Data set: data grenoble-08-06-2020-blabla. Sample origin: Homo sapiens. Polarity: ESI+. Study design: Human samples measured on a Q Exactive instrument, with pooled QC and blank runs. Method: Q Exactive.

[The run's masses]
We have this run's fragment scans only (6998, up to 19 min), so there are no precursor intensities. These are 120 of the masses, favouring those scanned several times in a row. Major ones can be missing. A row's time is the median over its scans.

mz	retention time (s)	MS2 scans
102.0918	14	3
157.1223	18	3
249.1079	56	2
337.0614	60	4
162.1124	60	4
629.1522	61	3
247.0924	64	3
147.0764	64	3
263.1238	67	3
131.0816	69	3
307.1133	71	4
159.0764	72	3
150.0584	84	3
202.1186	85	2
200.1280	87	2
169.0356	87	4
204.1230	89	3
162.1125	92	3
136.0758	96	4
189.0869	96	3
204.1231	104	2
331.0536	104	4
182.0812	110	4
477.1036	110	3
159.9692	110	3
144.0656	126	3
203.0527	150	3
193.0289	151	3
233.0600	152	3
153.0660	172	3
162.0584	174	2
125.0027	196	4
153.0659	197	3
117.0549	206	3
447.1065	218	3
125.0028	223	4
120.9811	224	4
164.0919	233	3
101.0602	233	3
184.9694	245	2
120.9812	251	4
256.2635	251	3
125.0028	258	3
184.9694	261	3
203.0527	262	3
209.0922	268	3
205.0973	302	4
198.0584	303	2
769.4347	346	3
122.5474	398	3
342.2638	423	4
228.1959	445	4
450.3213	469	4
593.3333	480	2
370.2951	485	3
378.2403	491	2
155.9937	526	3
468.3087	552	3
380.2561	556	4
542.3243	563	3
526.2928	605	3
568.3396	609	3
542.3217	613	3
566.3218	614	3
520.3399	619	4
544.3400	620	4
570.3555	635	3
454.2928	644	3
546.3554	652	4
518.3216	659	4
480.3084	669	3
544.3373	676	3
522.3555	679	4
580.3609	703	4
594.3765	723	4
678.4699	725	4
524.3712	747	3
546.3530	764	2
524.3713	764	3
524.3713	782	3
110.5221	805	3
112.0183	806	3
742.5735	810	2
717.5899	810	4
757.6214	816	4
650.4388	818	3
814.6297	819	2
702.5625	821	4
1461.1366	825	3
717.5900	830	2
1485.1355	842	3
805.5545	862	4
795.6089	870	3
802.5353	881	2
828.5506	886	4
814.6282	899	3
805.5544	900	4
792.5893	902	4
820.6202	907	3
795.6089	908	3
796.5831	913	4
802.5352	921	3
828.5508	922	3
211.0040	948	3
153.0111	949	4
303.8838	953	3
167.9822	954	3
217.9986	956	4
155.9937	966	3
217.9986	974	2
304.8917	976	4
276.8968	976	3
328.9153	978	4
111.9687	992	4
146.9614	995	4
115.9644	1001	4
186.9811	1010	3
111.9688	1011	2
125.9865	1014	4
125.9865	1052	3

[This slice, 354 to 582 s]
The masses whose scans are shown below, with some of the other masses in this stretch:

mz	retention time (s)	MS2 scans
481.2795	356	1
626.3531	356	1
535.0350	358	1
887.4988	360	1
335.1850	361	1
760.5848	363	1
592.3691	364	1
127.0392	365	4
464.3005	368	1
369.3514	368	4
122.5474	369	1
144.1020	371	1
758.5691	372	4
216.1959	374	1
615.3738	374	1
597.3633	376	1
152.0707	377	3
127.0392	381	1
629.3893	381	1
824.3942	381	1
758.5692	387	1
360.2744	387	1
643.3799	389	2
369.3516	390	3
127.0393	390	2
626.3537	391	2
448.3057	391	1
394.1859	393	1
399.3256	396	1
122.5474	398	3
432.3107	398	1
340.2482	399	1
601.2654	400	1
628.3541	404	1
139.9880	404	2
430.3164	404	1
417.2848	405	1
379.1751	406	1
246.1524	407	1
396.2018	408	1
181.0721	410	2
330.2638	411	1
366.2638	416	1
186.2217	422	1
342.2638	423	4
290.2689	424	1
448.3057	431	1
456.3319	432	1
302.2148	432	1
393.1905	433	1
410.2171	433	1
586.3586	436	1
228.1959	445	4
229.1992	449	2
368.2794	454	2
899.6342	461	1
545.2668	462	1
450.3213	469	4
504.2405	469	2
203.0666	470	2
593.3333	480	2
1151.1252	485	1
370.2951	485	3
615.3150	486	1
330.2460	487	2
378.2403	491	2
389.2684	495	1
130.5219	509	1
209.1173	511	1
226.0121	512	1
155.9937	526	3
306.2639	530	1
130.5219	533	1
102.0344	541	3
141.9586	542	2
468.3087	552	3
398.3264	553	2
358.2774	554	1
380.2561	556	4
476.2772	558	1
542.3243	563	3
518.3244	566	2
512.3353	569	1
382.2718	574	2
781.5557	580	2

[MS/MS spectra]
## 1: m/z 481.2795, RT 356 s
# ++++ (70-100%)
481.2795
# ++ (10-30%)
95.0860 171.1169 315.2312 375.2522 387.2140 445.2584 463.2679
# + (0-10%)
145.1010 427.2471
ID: Fragments with one fitting formula: 95.0860 C7H11+. Formula: undetermined. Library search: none.

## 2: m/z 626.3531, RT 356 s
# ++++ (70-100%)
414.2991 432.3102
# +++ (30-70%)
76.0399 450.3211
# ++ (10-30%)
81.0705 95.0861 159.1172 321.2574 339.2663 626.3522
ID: Tentatively Glycochenodeoxycholic acid 3-glucuronide, CC(CCC(=O)NCC(=O)O)C1CCC2C3C(O)CC4CC(OC5OC(C(=O)O)C(O)C(O)C5O)CCC4(C)C3CCC12C or a related isomer (C32H51NO11, [M+H]+). (p = 0.52). Likely class: Steroids and steroid derivatives.
Peaks: 626.3522 precursor | 159.1172 C12H15+ | 95.0861 C7H11+ | 81.0705 C6H9+ | 76.0399 C2H6NO2+
Chance of each structure for C32H51NO11 [M+H]+: Glycochenodeoxycholic acid 3-glucuronide, CC(CCC(=O)NCC(=O)O)C1CCC2C3C(O)CC4CC(OC5OC(C(=O)O)C(O)C(O)C5O)CCC4(C)C3CCC12C, p=30% | CC(CCC(=O)NCC(=O)O)C1CCC2C3CCC4CC(OC5OC(C(=O)O)C(O)C(O)C5O)CCC4(C)C3CC(O)C12C (in silico), p=4% | something else, p=66%

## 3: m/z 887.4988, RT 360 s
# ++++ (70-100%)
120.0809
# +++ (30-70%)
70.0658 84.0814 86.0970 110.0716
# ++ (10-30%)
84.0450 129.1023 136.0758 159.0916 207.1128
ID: Fragments with one fitting formula: 136.0758 C8H10NO+, 129.1023 C6H13N2O+, 120.0809 C8H10N+, 110.0716 C5H8N3+, 86.0970 C5H12N+, 84.0814 C5H10N+, 84.0450 C4H6NO+, 70.0658 C4H8N+. Formula: undetermined. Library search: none.

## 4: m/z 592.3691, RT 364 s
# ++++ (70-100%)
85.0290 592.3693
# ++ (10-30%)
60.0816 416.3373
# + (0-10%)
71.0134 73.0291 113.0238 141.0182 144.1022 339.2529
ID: C29H54NO11+; most likely C29H53NO11 as [M+H]+. No structure assigned. (p = 0.85). Likely class: Fatty Acyls.
Peaks: 592.3693 precursor | 416.3373 C23H46NO5+ loss of C6H8O6 | 144.1022 C7H14NO2+ | 141.0182 C6H5O4+ | 85.0290 C4H5O2+ | 71.0134 C3H3O2+ | 60.0816 C3H10N+
Chance of each structure for C29H53NO11 [M+H]+: C[N+](C)(C)CC(CC(=O)[O-])OC(=O)CCCCCCCCCCCCCCCOC1OC(C(=O)O)C(O)C(O)C1O (in silico), p=17% | something else, p=83%

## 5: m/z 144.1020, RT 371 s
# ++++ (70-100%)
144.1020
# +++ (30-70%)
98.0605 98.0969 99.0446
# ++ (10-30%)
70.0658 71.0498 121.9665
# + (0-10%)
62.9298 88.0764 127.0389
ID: The ion is C7H14NO2+. (p = 0.94). Likely class: Carboxylic acids and derivatives.
Peaks: 144.1020 precursor | 99.0446 C5H7O2+ loss of C2H7N | 98.0969 C6H12N+ loss of CH2O2 | 98.0605 C5H8NO+ loss of C2H6O | 88.0764 C4H10NO+ loss of C3H4O | 71.0498 C4H7O+ loss of C3H7NO | 70.0658 C4H8N+ loss of C3H6O2

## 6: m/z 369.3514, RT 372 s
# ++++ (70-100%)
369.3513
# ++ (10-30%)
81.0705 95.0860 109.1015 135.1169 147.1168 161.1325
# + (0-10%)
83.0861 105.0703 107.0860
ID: The ion is C27H45+. (p = 1.00). Likely class: Steroids and steroid derivatives.
Peaks: 369.3513 precursor | 161.1325 C12H17+ | 147.1168 C11H15+ | 135.1169 C10H15+ | 109.1015 C8H13+ | 107.0860 C8H11+ | 105.0703 C8H9+ | 95.0860 C7H11+ | 83.0861 C6H11+ | 81.0705 C6H9+
Chance of each structure: Cholestan-3-One, CC(C)CCCC(C)C1CCC2C3CCC4CC(=O)CCC4(C)C3CCC12C as [M+H-H2O]+, p=18% | 5-beta-cholestan-3-beta,6-beta-diol, CC(C)CCCC(C)C1CCC2C3CC(O)C4CC(O)CCC4(C)C3CCC12C as [M+H-2H2O]+, p=7% | 5beta-cholestane-3alpha,7alpha-diol, CC(C)CCCC(C)C1CCC2C3C(O)CC4CC(O)CCC4(C)C3CCC12C as [M+H-2H2O]+, p=6% | 5alpha-Hydroxycholesterol, CC(C)CCCC(C)C1CCC2C3CCC4(O)CC(O)CCC4(C)C3CCC12C as [M+H-2H2O]+, p=6% | CC(C)CCCC(C)C1CCC2C3CCC4CC(O)CC(O)C4(C)C3CCC12C as [M+H-2H2O]+, p=5% | something else, p=58%

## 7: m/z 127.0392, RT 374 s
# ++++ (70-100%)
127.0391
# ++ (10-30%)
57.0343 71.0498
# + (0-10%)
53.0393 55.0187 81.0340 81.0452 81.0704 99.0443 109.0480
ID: The ion is C6H7O3+. (p = 1.00).
Peaks: 127.0391 precursor | 99.0443 C5H7O2+ loss of CO | 81.0340 C5H5O+ loss of CH2O2 | 71.0498 C4H7O+ loss of C2O2 | 57.0343 C3H5O+ loss of C3H2O2 | 55.0187 C3H3O+ loss of C3H4O2 | 53.0393 C4H5+ loss of C2H2O3

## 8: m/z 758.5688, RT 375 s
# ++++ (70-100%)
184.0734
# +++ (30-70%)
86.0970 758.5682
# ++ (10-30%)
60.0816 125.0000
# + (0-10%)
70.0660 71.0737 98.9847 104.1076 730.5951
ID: Lipid: PC 34:2 (C42H80NO8P, [M+H]+).
Peaks: 758.5682 precursor | 184.0734 C5H15NO4P+ | 125.0000 C2H6O4P+ | 86.0970 C5H12N+ | 60.0816 C3H10N+

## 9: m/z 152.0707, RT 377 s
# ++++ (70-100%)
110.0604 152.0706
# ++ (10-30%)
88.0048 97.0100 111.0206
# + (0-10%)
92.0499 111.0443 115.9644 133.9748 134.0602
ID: Best structure, with high confidence: Acetaminophen, CC(=O)Nc1ccc(O)cc1 (C8H9NO2, [M+H]+). (p = 0.96).
Peaks: 152.0706 precursor | 110.0604 C6H8NO+ loss of C2H2O
Chance of each structure for C8H9NO2 [M+H]+: Acetaminophen, CC(=O)Nc1ccc(O)cc1, p=96% | something else, p=4%

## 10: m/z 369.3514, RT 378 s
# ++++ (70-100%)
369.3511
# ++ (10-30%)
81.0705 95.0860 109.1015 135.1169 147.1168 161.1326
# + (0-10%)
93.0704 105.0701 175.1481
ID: The ion is C27H45+. (p = 1.00). Likely class: Steroids and steroid derivatives.
Peaks: 369.3511 precursor | 175.1481 C13H19+ loss of C14H26 | 161.1326 C12H17+ | 147.1168 C11H15+ | 135.1169 C10H15+ | 109.1015 C8H13+ | 105.0701 C8H9+ | 95.0860 C7H11+ | 93.0704 C7H9+ | 81.0705 C6H9+
Chance of each structure: Cholestan-3-One, CC(C)CCCC(C)C1CCC2C3CCC4CC(=O)CCC4(C)C3CCC12C as [M+H-H2O]+, p=18% | 5-beta-cholestan-3-beta,6-beta-diol, CC(C)CCCC(C)C1CCC2C3CC(O)C4CC(O)CCC4(C)C3CCC12C as [M+H-2H2O]+, p=7% | 5beta-cholestane-3alpha,7alpha-diol, CC(C)CCCC(C)C1CCC2C3C(O)CC4CC(O)CCC4(C)C3CCC12C as [M+H-2H2O]+, p=6% | 5alpha-Hydroxycholesterol, CC(C)CCCC(C)C1CCC2C3CCC4(O)CC(O)CCC4(C)C3CCC12C as [M+H-2H2O]+, p=6% | CC(C)CCCC(C)C1CCC2C3CCC4CC(O)CC(O)C4(C)C3CCC12C as [M+H-2H2O]+, p=5% | something else, p=58%

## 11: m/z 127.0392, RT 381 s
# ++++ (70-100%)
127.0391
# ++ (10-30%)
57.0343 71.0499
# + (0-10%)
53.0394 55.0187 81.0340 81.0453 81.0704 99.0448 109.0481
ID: The ion is C6H7O3+. (p = 1.00).
Peaks: 127.0391 precursor | 99.0448 C5H7O2+ loss of CO | 81.0340 C5H5O+ loss of CH2O2 | 71.0499 C4H7O+ loss of C2O2 | 57.0343 C3H5O+ loss of C3H2O2 | 55.0187 C3H3O+ loss of C3H4O2 | 53.0394 C4H5+ loss of C2H2O3

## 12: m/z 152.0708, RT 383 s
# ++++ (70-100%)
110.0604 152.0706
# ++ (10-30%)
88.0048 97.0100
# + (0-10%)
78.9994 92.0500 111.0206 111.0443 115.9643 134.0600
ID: Best structure, with high confidence: Acetaminophen, CC(=O)Nc1ccc(O)cc1 (C8H9NO2, [M+H]+). (p = 0.96).
Peaks: 152.0706 precursor | 110.0604 C6H8NO+ loss of C2H2O
Chance of each structure for C8H9NO2 [M+H]+: Acetaminophen, CC(=O)Nc1ccc(O)cc1, p=96% | something else, p=4%

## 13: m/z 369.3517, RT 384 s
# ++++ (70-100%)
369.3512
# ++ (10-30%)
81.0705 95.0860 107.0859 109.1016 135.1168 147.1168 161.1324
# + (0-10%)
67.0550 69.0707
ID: The ion is C27H45+. (p = 1.00). Likely class: Steroids and steroid derivatives.
Peaks: 369.3512 precursor | 161.1324 C12H17+ | 147.1168 C11H15+ | 135.1168 C10H15+ | 109.1016 C8H13+ | 107.0859 C8H11+ | 95.0860 C7H11+ | 81.0705 C6H9+ | 69.0707 C5H9+ | 67.0550 C5H7+
Chance of each structure: Cholestan-3-One, CC(C)CCCC(C)C1CCC2C3CCC4CC(=O)CCC4(C)C3CCC12C as [M+H-H2O]+, p=18% | 5-beta-cholestan-3-beta,6-beta-diol, CC(C)CCCC(C)C1CCC2C3CC(O)C4CC(O)CCC4(C)C3CCC12C as [M+H-2H2O]+, p=7% | 5beta-cholestane-3alpha,7alpha-diol, CC(C)CCCC(C)C1CCC2C3C(O)CC4CC(O)CCC4(C)C3CCC12C as [M+H-2H2O]+, p=6% | 5alpha-Hydroxycholesterol, CC(C)CCCC(C)C1CCC2C3CCC4(O)CC(O)CCC4(C)C3CCC12C as [M+H-2H2O]+, p=6% | CC(C)CCCC(C)C1CCC2C3CCC4CC(O)CC(O)C4(C)C3CCC12C as [M+H-2H2O]+, p=5% | something else, p=58%

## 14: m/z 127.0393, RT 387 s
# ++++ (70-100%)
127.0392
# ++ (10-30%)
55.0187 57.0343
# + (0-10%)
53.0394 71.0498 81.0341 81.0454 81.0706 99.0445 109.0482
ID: The ion is C6H7O3+. (p = 1.00).
Peaks: 127.0392 precursor | 99.0445 C5H7O2+ loss of CO | 81.0341 C5H5O+ loss of CH2O2 | 71.0498 C4H7O+ loss of C2O2 | 57.0343 C3H5O+ loss of C3H2O2 | 55.0187 C3H3O+ loss of C3H4O2 | 53.0394 C4H5+ loss of C2H2O3

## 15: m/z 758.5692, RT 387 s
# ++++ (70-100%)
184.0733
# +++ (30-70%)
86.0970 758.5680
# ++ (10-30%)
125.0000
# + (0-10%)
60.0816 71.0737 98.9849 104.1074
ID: phosphatidylcholine; PC 34:2; C42H80NO8P; [M+H]+.
Peaks: 758.5680 precursor | 184.0733 C5H15NO4P+ | 125.0000 C2H6O4P+ | 86.0970 C5H12N+ | 60.0816 C3H10N+

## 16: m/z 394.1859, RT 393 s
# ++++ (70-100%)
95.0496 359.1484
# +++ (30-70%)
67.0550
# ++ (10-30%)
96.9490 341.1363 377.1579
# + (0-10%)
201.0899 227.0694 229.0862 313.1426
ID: Fragments with one fitting formula: 95.0496 C6H7O+, 67.0550 C5H7+. Formula: undetermined. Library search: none.

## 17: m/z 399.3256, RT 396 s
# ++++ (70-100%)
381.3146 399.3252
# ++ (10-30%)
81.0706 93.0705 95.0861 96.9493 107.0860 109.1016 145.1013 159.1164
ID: The ion is C27H43O2+. (p = 1.00). Likely class: Steroids and steroid derivatives.
Peaks: 399.3252 precursor | 145.1013 C11H13+ | 109.1016 C8H13+ | 107.0860 C8H11+ | 95.0861 C7H11+ | 93.0705 C7H9+ | 81.0706 C6H9+

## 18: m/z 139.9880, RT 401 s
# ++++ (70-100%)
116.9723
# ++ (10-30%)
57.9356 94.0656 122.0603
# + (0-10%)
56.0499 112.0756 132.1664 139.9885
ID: Reads as inorganic or metal-containing ion. (p = 0.80)

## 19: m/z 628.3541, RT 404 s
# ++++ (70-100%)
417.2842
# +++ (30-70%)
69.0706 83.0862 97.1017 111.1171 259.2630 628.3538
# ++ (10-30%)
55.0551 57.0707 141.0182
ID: C28H54NO14+; most likely C28H50O14 as [M+NH4]+. No structure assigned. (p = 0.95).
Peaks: 628.3538 precursor | 141.0182 C6H5O4+ | 111.1171 C8H15+ | 97.1017 C7H13+ | 83.0862 C6H11+ | 69.0706 C5H9+ | 57.0707 C4H9+ | 55.0551 C4H7+

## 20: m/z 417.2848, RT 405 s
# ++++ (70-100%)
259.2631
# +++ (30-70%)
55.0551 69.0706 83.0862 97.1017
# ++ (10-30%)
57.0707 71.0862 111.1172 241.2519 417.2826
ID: Ion formula probably C22H41O7+. (p = 0.58).
Peaks: 417.2826 precursor | 111.1172 C8H15+ | 97.1017 C7H13+ | 83.0862 C6H11+ | 71.0862 C5H11+ | 69.0706 C5H9+ | 57.0707 C4H9+ | 55.0551 C4H7+

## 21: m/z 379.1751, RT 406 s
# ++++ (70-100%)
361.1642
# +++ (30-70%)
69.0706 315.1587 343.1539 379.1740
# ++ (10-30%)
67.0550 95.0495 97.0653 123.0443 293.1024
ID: C20H27O7+; most likely C20H26O7 as [M+H]+. No structure assigned. (p = 0.92).
Peaks: 379.1740 precursor | 293.1024 C15H17O6+ loss of C5H10O | 123.0443 C7H7O2+ | 97.0653 C6H9O+ | 95.0495 C6H7O+ | 69.0706 C5H9+ | 67.0550 C5H7+

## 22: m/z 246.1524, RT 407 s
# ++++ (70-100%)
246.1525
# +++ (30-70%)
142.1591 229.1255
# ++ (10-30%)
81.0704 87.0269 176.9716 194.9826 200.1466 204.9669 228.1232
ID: The ion is C12H24NO2S+. (p = 1.00). Likely class: Carboxylic acids and derivatives.
Peaks: 246.1525 precursor | 200.1466 C11H22NS+ loss of CH2O2 | 142.1591 C9H20N+ loss of C3H4O2S | 87.0269 C4H7S+ loss of C8H17NO2 | 81.0704 C6H9+ loss of C6H15NO2S

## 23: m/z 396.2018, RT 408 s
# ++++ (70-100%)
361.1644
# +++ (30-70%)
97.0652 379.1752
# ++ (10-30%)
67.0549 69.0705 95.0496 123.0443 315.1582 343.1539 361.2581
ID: Appears at about the same time as scan 21, and together they fit one molecule, C20H26O7, as [M+H]+ there and [M+NH4]+ here. That would make the ion C20H30NO7+.

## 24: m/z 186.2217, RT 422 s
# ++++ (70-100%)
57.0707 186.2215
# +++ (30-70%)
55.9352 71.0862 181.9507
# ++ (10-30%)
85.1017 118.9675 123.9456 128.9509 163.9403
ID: The ion is C12H28N+. Much of the strong signal is not assigned to this ion.

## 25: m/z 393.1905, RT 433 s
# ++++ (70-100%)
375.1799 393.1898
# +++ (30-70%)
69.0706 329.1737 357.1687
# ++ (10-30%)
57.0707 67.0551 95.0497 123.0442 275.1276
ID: Fragments with one fitting formula: 123.0442 C7H7O2+, 95.0497 C6H7O+, 69.0706 C5H9+. Formula: undetermined. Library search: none.

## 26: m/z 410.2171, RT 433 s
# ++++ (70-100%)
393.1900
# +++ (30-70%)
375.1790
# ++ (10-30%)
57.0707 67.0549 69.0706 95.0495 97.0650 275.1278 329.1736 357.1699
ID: C21H32NO7+; most likely C21H28O7 as [M+NH4]+. No structure assigned.

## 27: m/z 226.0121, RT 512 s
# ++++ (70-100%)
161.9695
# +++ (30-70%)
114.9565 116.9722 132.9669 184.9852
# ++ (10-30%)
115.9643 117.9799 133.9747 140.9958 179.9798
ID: Reads as inorganic or metal-containing ion. (p = 0.80)

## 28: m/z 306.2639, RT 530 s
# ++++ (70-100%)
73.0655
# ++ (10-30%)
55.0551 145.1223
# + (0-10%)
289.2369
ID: Ion formula probably C16H36NO4+. (p = 0.66).
Peaks: 145.1223 C8H17O2+ loss of C8H19NO2 | 73.0655 C4H9O+ | 55.0551 C4H7+
Chance of each structure for C16H32O4 [M+NH4]+: 1,6,11,16-tetraoxacycloicosane, C1CCOCCCCOCCCCOCCCCOC1, p=18% | something else, p=82%

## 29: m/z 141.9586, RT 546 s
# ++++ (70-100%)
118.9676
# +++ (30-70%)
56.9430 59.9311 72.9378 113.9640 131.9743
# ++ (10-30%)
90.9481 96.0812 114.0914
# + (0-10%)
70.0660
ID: Reads as inorganic or metal-containing ion. (p = 0.80)

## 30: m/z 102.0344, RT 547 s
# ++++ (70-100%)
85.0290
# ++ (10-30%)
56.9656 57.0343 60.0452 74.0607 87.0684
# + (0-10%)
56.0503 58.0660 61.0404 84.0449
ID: Formula: undetermined. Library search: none.

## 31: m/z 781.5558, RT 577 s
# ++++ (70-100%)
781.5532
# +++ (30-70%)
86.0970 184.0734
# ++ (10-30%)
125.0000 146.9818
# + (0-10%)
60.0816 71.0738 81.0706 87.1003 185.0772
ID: Ion formula probably C42H80NNaO8P+. The selected precursor is its M+1 isotope peak. (p = 0.53)

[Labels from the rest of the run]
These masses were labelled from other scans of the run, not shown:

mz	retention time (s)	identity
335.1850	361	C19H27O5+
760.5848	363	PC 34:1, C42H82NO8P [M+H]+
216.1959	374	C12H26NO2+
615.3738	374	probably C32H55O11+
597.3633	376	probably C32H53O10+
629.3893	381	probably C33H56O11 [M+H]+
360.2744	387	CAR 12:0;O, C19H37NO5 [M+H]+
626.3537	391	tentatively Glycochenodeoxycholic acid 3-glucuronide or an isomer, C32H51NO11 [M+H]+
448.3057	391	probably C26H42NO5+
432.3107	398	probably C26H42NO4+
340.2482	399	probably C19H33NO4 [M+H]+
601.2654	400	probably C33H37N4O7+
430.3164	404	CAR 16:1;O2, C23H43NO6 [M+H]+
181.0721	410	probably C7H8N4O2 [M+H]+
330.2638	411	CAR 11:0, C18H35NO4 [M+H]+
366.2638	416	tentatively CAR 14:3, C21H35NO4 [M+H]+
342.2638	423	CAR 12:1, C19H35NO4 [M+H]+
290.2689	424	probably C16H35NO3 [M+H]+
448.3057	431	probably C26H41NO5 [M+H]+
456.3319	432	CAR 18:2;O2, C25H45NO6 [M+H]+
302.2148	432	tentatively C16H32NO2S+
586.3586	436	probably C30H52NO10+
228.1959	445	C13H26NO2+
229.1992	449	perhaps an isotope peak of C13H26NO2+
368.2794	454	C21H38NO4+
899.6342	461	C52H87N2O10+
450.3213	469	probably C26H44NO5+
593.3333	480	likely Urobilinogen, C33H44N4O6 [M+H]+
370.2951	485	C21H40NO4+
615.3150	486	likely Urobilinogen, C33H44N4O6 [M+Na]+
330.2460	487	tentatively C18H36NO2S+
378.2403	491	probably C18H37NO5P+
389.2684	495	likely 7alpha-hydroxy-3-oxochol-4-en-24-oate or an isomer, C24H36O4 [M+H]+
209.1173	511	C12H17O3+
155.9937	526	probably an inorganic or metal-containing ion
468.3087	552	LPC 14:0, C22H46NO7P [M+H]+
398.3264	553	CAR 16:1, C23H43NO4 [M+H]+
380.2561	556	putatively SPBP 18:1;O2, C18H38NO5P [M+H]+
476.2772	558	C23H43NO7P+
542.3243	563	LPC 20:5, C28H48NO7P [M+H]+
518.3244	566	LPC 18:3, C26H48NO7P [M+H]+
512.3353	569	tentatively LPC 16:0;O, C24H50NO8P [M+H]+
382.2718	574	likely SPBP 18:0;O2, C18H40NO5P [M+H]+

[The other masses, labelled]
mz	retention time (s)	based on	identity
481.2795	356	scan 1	unassigned
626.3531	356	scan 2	tentatively Glycochenodeoxycholic acid 3-glucuronide or an isomer, C32H51NO11 [M+H]+
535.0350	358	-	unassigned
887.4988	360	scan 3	unassigned
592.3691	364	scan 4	probably C29H53NO11 [M+H]+
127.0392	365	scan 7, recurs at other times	C6H7O3+ (perhaps background, or a peak's tail)
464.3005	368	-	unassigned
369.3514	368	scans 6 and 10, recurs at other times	C27H45+ (perhaps background, or a peak's tail)
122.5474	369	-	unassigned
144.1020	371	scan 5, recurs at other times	C7H14NO2+ (perhaps background, or a peak's tail)
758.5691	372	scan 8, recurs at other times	PC 34:2, C42H80NO8P [M+H]+ (perhaps background, or a peak's tail)
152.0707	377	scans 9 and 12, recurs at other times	Acetaminophen, C8H9NO2 [M+H]+ (perhaps background, or a peak's tail)
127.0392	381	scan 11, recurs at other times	C6H7O3+ (perhaps background, or a peak's tail)
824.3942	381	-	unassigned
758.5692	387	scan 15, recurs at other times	PC 34:2, C42H80NO8P [M+H]+ (perhaps background, or a peak's tail)
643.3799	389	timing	probably [M+NH4]+ of the molecule that gives 626.3537 (tentatively Glycochenodeoxycholic acid 3-glucuronide or an isomer)
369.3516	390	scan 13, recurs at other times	C27H45+ (perhaps background, or a peak's tail)
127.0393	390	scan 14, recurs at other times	C6H7O3+ (perhaps background, or a peak's tail)
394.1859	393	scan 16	unassigned
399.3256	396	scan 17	C27H43O2+
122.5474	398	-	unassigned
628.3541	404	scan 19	probably C28H50O14 [M+NH4]+
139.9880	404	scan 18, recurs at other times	probably an inorganic or metal-containing ion (perhaps background, or a peak's tail)
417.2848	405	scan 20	tentatively C22H41O7+
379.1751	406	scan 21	probably C20H26O7 [M+H]+
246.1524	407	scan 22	C12H24NO2S+
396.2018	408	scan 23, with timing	probably [M+NH4]+ of the molecule that gives 379.1751 (C20H26O7)
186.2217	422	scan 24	probably C12H28N+ (the spectrum may be mixed)
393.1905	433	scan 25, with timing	probably [M+H]+ of the molecule that gives 410.2171 (C21H28O7)
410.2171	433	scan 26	probably C21H28O7 [M+NH4]+
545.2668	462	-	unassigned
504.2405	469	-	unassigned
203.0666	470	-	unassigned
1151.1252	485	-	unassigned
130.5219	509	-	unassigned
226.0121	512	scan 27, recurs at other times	probably an inorganic or metal-containing ion (perhaps background, or a peak's tail)
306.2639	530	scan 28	tentatively C16H36NO4+
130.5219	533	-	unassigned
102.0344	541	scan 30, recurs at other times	unassigned (perhaps background, or a peak's tail)
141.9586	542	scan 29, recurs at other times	probably an inorganic or metal-containing ion (perhaps background, or a peak's tail)
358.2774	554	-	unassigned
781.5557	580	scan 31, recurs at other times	perhaps an isotope peak of C42H80NNaO8P+ (perhaps background, or a peak's tail)

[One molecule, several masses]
- At 391 s, 2 masses probably come from one molecule, tentatively Glycochenodeoxycholic acid 3-glucuronide or an isomer (C32H51NO11): 626.3537 [M+H]+ and 643.3799 [M+NH4]+.
- At 406 s, 2 masses probably come from one molecule, C20H26O7: 379.1751 [M+H]+ and 396.2018 [M+NH4]+.
- At 433 s, 2 masses probably come from one molecule, C21H28O7: 410.2171 [M+NH4]+ and 393.1905 [M+H]+.